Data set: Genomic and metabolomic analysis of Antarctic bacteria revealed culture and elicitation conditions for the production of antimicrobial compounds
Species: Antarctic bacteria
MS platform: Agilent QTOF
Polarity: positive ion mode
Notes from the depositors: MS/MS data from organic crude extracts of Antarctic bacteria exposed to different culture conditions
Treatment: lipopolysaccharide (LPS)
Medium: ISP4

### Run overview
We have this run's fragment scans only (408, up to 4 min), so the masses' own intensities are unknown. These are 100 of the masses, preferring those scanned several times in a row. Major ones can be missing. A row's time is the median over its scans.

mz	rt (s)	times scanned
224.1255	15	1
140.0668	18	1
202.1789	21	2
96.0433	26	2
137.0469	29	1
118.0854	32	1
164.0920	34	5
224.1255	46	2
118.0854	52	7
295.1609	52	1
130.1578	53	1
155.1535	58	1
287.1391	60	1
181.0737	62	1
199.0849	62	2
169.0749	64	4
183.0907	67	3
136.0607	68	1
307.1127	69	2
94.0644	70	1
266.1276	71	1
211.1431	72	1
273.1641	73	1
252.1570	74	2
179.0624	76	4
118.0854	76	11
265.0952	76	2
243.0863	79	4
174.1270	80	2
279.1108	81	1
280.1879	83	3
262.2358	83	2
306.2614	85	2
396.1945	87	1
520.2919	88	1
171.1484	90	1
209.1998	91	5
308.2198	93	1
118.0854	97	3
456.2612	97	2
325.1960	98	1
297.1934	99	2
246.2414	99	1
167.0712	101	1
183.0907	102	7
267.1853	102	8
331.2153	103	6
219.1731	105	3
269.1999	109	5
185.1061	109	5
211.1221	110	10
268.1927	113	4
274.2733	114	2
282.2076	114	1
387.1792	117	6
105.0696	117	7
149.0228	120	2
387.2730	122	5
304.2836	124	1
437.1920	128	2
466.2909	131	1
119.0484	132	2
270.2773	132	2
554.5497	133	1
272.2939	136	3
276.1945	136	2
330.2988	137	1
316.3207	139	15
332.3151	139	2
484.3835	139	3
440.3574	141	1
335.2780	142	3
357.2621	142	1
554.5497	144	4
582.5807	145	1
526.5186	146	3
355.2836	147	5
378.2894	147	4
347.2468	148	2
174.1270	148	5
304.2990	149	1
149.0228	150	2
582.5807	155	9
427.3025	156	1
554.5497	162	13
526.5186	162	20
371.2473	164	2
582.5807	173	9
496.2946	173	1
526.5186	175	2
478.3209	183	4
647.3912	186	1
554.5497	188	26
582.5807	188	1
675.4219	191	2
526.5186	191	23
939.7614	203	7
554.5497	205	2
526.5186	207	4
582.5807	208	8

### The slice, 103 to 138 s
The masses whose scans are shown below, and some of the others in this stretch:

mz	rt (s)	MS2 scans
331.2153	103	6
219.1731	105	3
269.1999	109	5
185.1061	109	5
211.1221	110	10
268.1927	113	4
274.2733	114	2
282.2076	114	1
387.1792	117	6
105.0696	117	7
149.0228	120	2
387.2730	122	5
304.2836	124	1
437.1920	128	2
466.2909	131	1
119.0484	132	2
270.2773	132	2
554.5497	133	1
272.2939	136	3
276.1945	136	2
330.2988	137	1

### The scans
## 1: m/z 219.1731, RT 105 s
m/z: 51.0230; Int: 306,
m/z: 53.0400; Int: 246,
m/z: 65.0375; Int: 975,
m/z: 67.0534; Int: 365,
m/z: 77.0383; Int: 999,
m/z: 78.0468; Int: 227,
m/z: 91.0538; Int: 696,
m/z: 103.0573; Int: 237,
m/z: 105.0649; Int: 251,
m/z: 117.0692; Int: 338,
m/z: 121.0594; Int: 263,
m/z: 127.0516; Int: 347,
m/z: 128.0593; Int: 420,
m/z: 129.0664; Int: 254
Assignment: Formula candidates: C15H23O+ 0.63. Assuming C15H23O+: assigned ions: 117.0692 C9H9+, 91.0538 C7H7+, 77.0383 C6H5+, 67.0534 C5H7+, 65.0375 C5H5+, 53.0400 C4H5+, 51.0230 C4H3+.

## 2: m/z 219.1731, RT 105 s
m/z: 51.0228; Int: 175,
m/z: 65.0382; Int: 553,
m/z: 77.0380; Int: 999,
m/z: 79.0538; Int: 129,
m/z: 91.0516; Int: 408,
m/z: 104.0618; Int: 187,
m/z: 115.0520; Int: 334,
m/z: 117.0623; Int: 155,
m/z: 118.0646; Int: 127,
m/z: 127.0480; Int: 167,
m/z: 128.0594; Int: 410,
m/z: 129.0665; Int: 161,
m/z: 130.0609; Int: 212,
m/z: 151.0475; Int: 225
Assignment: Ion formula C15H23O+; adduct and structure open. This scan alone may not settle the call. Much of the strong signal is not assigned to this ion.

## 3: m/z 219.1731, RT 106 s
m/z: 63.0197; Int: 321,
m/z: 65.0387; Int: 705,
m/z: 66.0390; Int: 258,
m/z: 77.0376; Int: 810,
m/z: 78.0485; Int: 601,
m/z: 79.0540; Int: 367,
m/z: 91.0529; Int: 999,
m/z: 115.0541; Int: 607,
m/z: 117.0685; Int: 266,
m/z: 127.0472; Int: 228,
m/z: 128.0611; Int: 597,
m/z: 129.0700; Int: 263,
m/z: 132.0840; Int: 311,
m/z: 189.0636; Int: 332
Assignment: Likely formula C15H22O ([M+H]+, ion C15H23O+). This scan alone may not settle the call.
Peak assignments:
117.0685 C9H9+
115.0541 C9H7+
91.0529 C7H7+
79.0540 C6H7+
77.0376 C6H5+
65.0387 C5H5+

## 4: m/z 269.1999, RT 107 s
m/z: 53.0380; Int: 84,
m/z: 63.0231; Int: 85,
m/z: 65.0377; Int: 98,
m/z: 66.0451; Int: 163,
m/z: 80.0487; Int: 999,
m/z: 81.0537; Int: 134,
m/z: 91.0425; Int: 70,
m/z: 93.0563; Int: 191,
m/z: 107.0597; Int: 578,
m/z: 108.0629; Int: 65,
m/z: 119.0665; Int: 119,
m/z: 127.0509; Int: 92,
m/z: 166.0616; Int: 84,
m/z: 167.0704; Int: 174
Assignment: Likely 6PPD, CC(C)CC(C)Nc1ccc(Nc2ccccc2)cc1 (C18H24N2, [M+H]+). Likely class: Organonitrogen compounds.
Structure candidates for C18H24N2 [M+H]+, most likely first:
6PPD, CC(C)CC(C)Nc1ccc(Nc2ccccc2)cc1, p=0.87
4-N-hexan-2-yl-1-N-phenylbenzene-1,4-diamine, CCCCC(C)Nc1ccc(Nc2ccccc2)cc1, p=0.04
not listed, p=0.09
Peak assignments:
107.0597 C6H7N2+
80.0487 C5H6N+
65.0377 C5H5+
63.0231 C5H3+
53.0380 C4H5+

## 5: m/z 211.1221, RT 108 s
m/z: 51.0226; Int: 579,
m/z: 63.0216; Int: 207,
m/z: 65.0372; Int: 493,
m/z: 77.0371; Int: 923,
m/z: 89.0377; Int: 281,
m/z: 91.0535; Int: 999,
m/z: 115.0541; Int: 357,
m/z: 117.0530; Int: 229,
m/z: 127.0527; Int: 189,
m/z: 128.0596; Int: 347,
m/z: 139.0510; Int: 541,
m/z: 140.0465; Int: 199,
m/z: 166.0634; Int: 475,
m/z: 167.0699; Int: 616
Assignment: Likely formula C14H14N2 ([M+H]+, ion C14H15N2+).
Structure candidates for C14H14N2 [M+H]+, most likely first:
N,N-diphenylaziridin-1-amine, c1ccc(N(c2ccccc2)N2CC2)cc1, p=0.07
2-ethenyl-1,1-diphenylhydrazine, C=CNN(c1ccccc1)c1ccccc1, p=0.05
not listed, p=0.88
Peak assignments:
166.0634 C12H8N+ (loss of C2H7N)
127.0527 C10H7+ (loss of C4H8N2)
115.0541 C9H7+ (loss of C5H8N2)
91.0535 C7H7+
89.0377 C7H5+
77.0371 C6H5+
65.0372 C5H5+
63.0216 C5H3+
51.0226 C4H3+

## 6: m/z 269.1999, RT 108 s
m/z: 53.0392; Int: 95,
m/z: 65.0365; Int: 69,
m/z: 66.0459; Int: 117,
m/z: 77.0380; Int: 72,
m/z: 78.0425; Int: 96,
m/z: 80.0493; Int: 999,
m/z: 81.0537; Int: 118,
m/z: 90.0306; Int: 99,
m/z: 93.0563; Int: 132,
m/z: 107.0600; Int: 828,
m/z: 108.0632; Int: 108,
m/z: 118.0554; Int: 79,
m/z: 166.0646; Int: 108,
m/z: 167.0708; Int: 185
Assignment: Likely 6PPD, CC(C)CC(C)Nc1ccc(Nc2ccccc2)cc1 (C18H24N2, [M+H]+). Likely class: Organonitrogen compounds.
Structure candidates for C18H24N2 [M+H]+, most likely first:
6PPD, CC(C)CC(C)Nc1ccc(Nc2ccccc2)cc1, p=0.88
4-N-hexan-2-yl-1-N-phenylbenzene-1,4-diamine, CCCCC(C)Nc1ccc(Nc2ccccc2)cc1, p=0.04
not listed, p=0.08
Peak assignments:
107.0600 C6H7N2+
80.0493 C5H6N+
77.0380 C6H5+ phenyl
53.0392 C4H5+

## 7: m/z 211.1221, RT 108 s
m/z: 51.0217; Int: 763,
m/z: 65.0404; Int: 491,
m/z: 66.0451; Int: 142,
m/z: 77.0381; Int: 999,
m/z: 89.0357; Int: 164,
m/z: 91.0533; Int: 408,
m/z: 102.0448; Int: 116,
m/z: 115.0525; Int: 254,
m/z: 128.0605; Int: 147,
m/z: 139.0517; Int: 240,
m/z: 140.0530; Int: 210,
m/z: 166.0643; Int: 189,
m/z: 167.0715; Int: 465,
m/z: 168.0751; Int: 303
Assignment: Likely formula C14H14N2 ([M+H]+, ion C14H15N2+).
Structure candidates for C14H14N2 [M+H]+, most likely first:
N,N-diphenylaziridin-1-amine, c1ccc(N(c2ccccc2)N2CC2)cc1, p=0.07
2-ethenyl-1,1-diphenylhydrazine, C=CNN(c1ccccc1)c1ccccc1, p=0.05
not listed, p=0.88
Peak assignments:
166.0643 C12H8N+ (loss of C2H7N)
115.0525 C9H7+ (loss of C5H8N2)
91.0533 C7H7+
77.0381 C6H5+
51.0217 C4H3+

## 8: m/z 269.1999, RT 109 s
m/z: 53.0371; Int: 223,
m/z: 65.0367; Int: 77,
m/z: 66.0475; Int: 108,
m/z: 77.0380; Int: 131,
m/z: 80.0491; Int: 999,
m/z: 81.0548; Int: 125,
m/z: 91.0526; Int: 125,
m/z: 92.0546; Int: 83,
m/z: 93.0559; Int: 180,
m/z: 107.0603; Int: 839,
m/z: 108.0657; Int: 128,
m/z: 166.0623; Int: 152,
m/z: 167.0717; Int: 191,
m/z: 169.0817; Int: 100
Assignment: Likely 6PPD, CC(C)CC(C)Nc1ccc(Nc2ccccc2)cc1 (C18H24N2, [M+H]+). Likely class: Organonitrogen compounds.
Structure candidates for C18H24N2 [M+H]+, most likely first:
6PPD, CC(C)CC(C)Nc1ccc(Nc2ccccc2)cc1, p=0.87
4-N-hexan-2-yl-1-N-phenylbenzene-1,4-diamine, CCCCC(C)Nc1ccc(Nc2ccccc2)cc1, p=0.04
not listed, p=0.09
Peak assignments:
107.0603 C6H7N2+
91.0526 C7H7+
80.0491 C5H6N+
77.0380 C6H5+ phenyl
53.0371 C4H5+

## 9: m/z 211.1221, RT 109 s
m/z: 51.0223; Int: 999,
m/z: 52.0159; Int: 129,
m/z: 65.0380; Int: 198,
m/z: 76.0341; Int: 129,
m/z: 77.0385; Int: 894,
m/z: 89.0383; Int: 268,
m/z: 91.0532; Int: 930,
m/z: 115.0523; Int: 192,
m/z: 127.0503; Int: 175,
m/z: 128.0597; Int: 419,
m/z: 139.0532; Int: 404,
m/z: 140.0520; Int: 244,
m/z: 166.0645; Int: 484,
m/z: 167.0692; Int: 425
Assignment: Likely formula C14H14N2 ([M+H]+, ion C14H15N2+).
Structure candidates for C14H14N2 [M+H]+, most likely first:
N,N-diphenylaziridin-1-amine, c1ccc(N(c2ccccc2)N2CC2)cc1, p=0.07
2-ethenyl-1,1-diphenylhydrazine, C=CNN(c1ccccc1)c1ccccc1, p=0.05
not listed, p=0.88
Peak assignments:
166.0645 C12H8N+ (loss of C2H7N)
139.0532 C11H7+ (loss of C3H8N2)
115.0523 C9H7+ (loss of C5H8N2)
91.0532 C7H7+
89.0383 C7H5+
77.0385 C6H5+
65.0380 C5H5+
51.0223 C4H3+

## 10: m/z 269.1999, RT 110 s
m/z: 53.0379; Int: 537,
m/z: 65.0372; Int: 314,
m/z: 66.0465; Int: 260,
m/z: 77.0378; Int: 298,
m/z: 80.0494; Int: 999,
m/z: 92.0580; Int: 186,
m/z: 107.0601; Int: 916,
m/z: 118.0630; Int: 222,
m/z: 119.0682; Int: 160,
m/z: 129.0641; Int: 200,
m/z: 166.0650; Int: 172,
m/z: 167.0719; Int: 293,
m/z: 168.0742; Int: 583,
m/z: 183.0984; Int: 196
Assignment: Likely 6PPD, CC(C)CC(C)Nc1ccc(Nc2ccccc2)cc1 (C18H24N2, [M+H]+). Likely class: Organonitrogen compounds.
Structure candidates for C18H24N2 [M+H]+, most likely first:
6PPD, CC(C)CC(C)Nc1ccc(Nc2ccccc2)cc1, p=0.85
4-N-hexan-2-yl-1-N-phenylbenzene-1,4-diamine, CCCCC(C)Nc1ccc(Nc2ccccc2)cc1, p=0.04
not listed, p=0.11
Peak assignments:
107.0601 C6H7N2+
80.0494 C5H6N+
77.0378 C6H5+ phenyl
65.0372 C5H5+
53.0379 C4H5+

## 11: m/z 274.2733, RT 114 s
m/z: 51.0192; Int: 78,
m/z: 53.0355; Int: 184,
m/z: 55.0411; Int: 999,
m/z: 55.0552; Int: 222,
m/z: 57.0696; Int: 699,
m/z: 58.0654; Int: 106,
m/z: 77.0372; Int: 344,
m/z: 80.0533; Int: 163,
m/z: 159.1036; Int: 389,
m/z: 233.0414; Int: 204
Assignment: Best ion formula, uncertain: C16H36NO2+.
Peak assignments:
57.0696 C4H9+
55.0552 C4H7+

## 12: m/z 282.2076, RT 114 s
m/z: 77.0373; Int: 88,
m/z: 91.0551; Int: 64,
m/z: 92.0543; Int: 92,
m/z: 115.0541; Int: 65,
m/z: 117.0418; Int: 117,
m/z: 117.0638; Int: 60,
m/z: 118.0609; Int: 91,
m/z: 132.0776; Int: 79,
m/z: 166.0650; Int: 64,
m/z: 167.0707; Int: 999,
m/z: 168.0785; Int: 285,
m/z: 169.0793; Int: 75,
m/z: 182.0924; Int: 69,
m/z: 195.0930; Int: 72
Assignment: Reads as siloxane background ion. This scan alone may not settle the call.

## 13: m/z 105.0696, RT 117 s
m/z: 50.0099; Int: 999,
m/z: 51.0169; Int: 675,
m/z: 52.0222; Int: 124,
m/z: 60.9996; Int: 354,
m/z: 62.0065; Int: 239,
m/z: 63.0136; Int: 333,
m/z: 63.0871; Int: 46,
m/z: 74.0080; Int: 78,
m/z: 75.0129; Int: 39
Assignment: Ion formula C8H9+; adduct and structure open. Much of the strong signal is not assigned to this ion.

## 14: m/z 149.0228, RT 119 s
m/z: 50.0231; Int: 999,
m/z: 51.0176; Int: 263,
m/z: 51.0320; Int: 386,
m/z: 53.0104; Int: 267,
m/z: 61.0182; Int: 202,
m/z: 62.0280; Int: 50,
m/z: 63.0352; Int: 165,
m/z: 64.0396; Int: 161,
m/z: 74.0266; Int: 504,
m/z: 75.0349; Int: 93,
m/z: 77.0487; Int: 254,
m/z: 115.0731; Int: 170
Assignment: Best ion formula, uncertain: C8H5O3+. Much of the strong signal is not assigned to this ion.

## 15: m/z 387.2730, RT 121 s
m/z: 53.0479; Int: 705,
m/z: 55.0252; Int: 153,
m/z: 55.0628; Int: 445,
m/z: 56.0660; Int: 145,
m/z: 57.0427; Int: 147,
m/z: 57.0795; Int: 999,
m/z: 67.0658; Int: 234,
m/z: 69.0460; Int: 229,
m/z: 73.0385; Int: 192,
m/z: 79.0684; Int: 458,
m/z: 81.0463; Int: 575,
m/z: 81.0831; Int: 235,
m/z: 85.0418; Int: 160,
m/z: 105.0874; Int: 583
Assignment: By mass alone: 73.0385 C2H5N2O+, 69.0460 C3H5N2+.

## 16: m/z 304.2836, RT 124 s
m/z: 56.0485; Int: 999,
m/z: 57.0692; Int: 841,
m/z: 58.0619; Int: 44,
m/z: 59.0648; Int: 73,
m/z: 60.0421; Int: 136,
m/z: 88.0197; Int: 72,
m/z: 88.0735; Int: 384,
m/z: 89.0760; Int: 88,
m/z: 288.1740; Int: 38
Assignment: Best ion formula, uncertain: C17H38NO3+. This scan alone may not settle the call.
Peak assignments:
57.0692 C4H9+
56.0485 C3H6N+

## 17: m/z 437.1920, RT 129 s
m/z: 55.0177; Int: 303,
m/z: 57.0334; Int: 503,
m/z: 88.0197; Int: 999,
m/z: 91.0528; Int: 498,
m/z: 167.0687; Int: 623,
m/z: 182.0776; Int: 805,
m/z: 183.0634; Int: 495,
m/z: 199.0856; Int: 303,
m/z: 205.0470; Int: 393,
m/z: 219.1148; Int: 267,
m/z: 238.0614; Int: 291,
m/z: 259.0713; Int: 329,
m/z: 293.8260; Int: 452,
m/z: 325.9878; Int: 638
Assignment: Best ion formula, uncertain: C24H30NaO6+. This scan alone may not settle the call.
Structure candidates for C24H30O6 [M+Na]+, most likely first:
Eplerenone, COC(=O)C1CC2=CC(=O)CCC2(C)C23OC2CC2(C)C(CCC24CCC(=O)O4)C13, p=0.24
not listed, p=0.76
Peak assignments:
259.0713 C16H12NaO2+
57.0334 C3H5O+
55.0177 C3H3O+

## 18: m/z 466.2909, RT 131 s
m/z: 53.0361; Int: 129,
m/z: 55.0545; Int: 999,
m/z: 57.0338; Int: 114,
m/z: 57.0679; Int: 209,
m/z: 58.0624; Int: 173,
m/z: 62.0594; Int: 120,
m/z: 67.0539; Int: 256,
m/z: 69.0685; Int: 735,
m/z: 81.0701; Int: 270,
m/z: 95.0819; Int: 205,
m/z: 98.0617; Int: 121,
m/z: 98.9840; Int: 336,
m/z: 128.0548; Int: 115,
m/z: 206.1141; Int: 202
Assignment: Likely formula C22H44NO7P ([M+H]+, ion C22H45NO7P+). Likely class: Glycerophospholipids. This scan alone may not settle the call.
Peak assignments:
98.9840 H4O4P+
81.0701 C6H9+
69.0685 C5H9+
67.0539 C5H7+
62.0594 C2H8NO+
57.0338 C3H5O+
55.0545 C4H7+

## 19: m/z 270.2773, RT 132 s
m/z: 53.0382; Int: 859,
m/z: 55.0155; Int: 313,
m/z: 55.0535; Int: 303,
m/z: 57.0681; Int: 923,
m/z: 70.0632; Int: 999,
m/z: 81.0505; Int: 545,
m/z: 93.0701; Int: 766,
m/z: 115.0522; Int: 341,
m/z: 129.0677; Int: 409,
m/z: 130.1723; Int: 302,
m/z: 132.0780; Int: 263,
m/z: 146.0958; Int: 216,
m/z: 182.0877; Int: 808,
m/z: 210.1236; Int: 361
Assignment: Ion formula C17H36NO+; adduct and structure open. This scan alone may not settle the call. Much of the strong signal is not assigned to this ion.

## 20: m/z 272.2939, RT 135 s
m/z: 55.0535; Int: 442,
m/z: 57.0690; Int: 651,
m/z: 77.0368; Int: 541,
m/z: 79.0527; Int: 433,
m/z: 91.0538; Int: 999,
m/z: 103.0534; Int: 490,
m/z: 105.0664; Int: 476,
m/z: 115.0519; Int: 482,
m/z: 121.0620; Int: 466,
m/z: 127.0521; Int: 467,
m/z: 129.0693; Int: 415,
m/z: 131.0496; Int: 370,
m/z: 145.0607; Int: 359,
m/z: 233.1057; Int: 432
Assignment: Best ion formula, uncertain: C17H38NO+. This scan alone may not settle the call. Much of the strong signal is not assigned to this ion.

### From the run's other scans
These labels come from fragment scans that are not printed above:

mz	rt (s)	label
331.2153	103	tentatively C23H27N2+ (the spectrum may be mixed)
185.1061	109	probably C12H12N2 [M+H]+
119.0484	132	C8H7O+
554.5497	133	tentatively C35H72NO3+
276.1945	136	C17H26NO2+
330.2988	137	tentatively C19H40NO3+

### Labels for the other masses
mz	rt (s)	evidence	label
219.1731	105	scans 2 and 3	probably C15H22O [M+H]+
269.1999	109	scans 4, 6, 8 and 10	likely 6PPD, C18H24N2 [M+H]+, usually a lab contaminant
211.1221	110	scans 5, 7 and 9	probably C14H14N2 [M+H]+
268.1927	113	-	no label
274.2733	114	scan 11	tentatively C16H36NO2+
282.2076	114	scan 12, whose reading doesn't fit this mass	no label
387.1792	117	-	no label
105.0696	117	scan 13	probably C8H9+ (the spectrum may be mixed)
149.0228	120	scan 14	tentatively C8H5O3+ (the spectrum may be mixed)
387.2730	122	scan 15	no label
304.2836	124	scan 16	tentatively C17H38NO3+
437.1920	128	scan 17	tentatively C24H30NaO6+
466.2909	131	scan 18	probably C22H44NO7P [M+H]+
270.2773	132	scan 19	probably C17H36NO+ (the spectrum may be mixed)
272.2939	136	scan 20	tentatively C17H38NO+ (the spectrum may be mixed)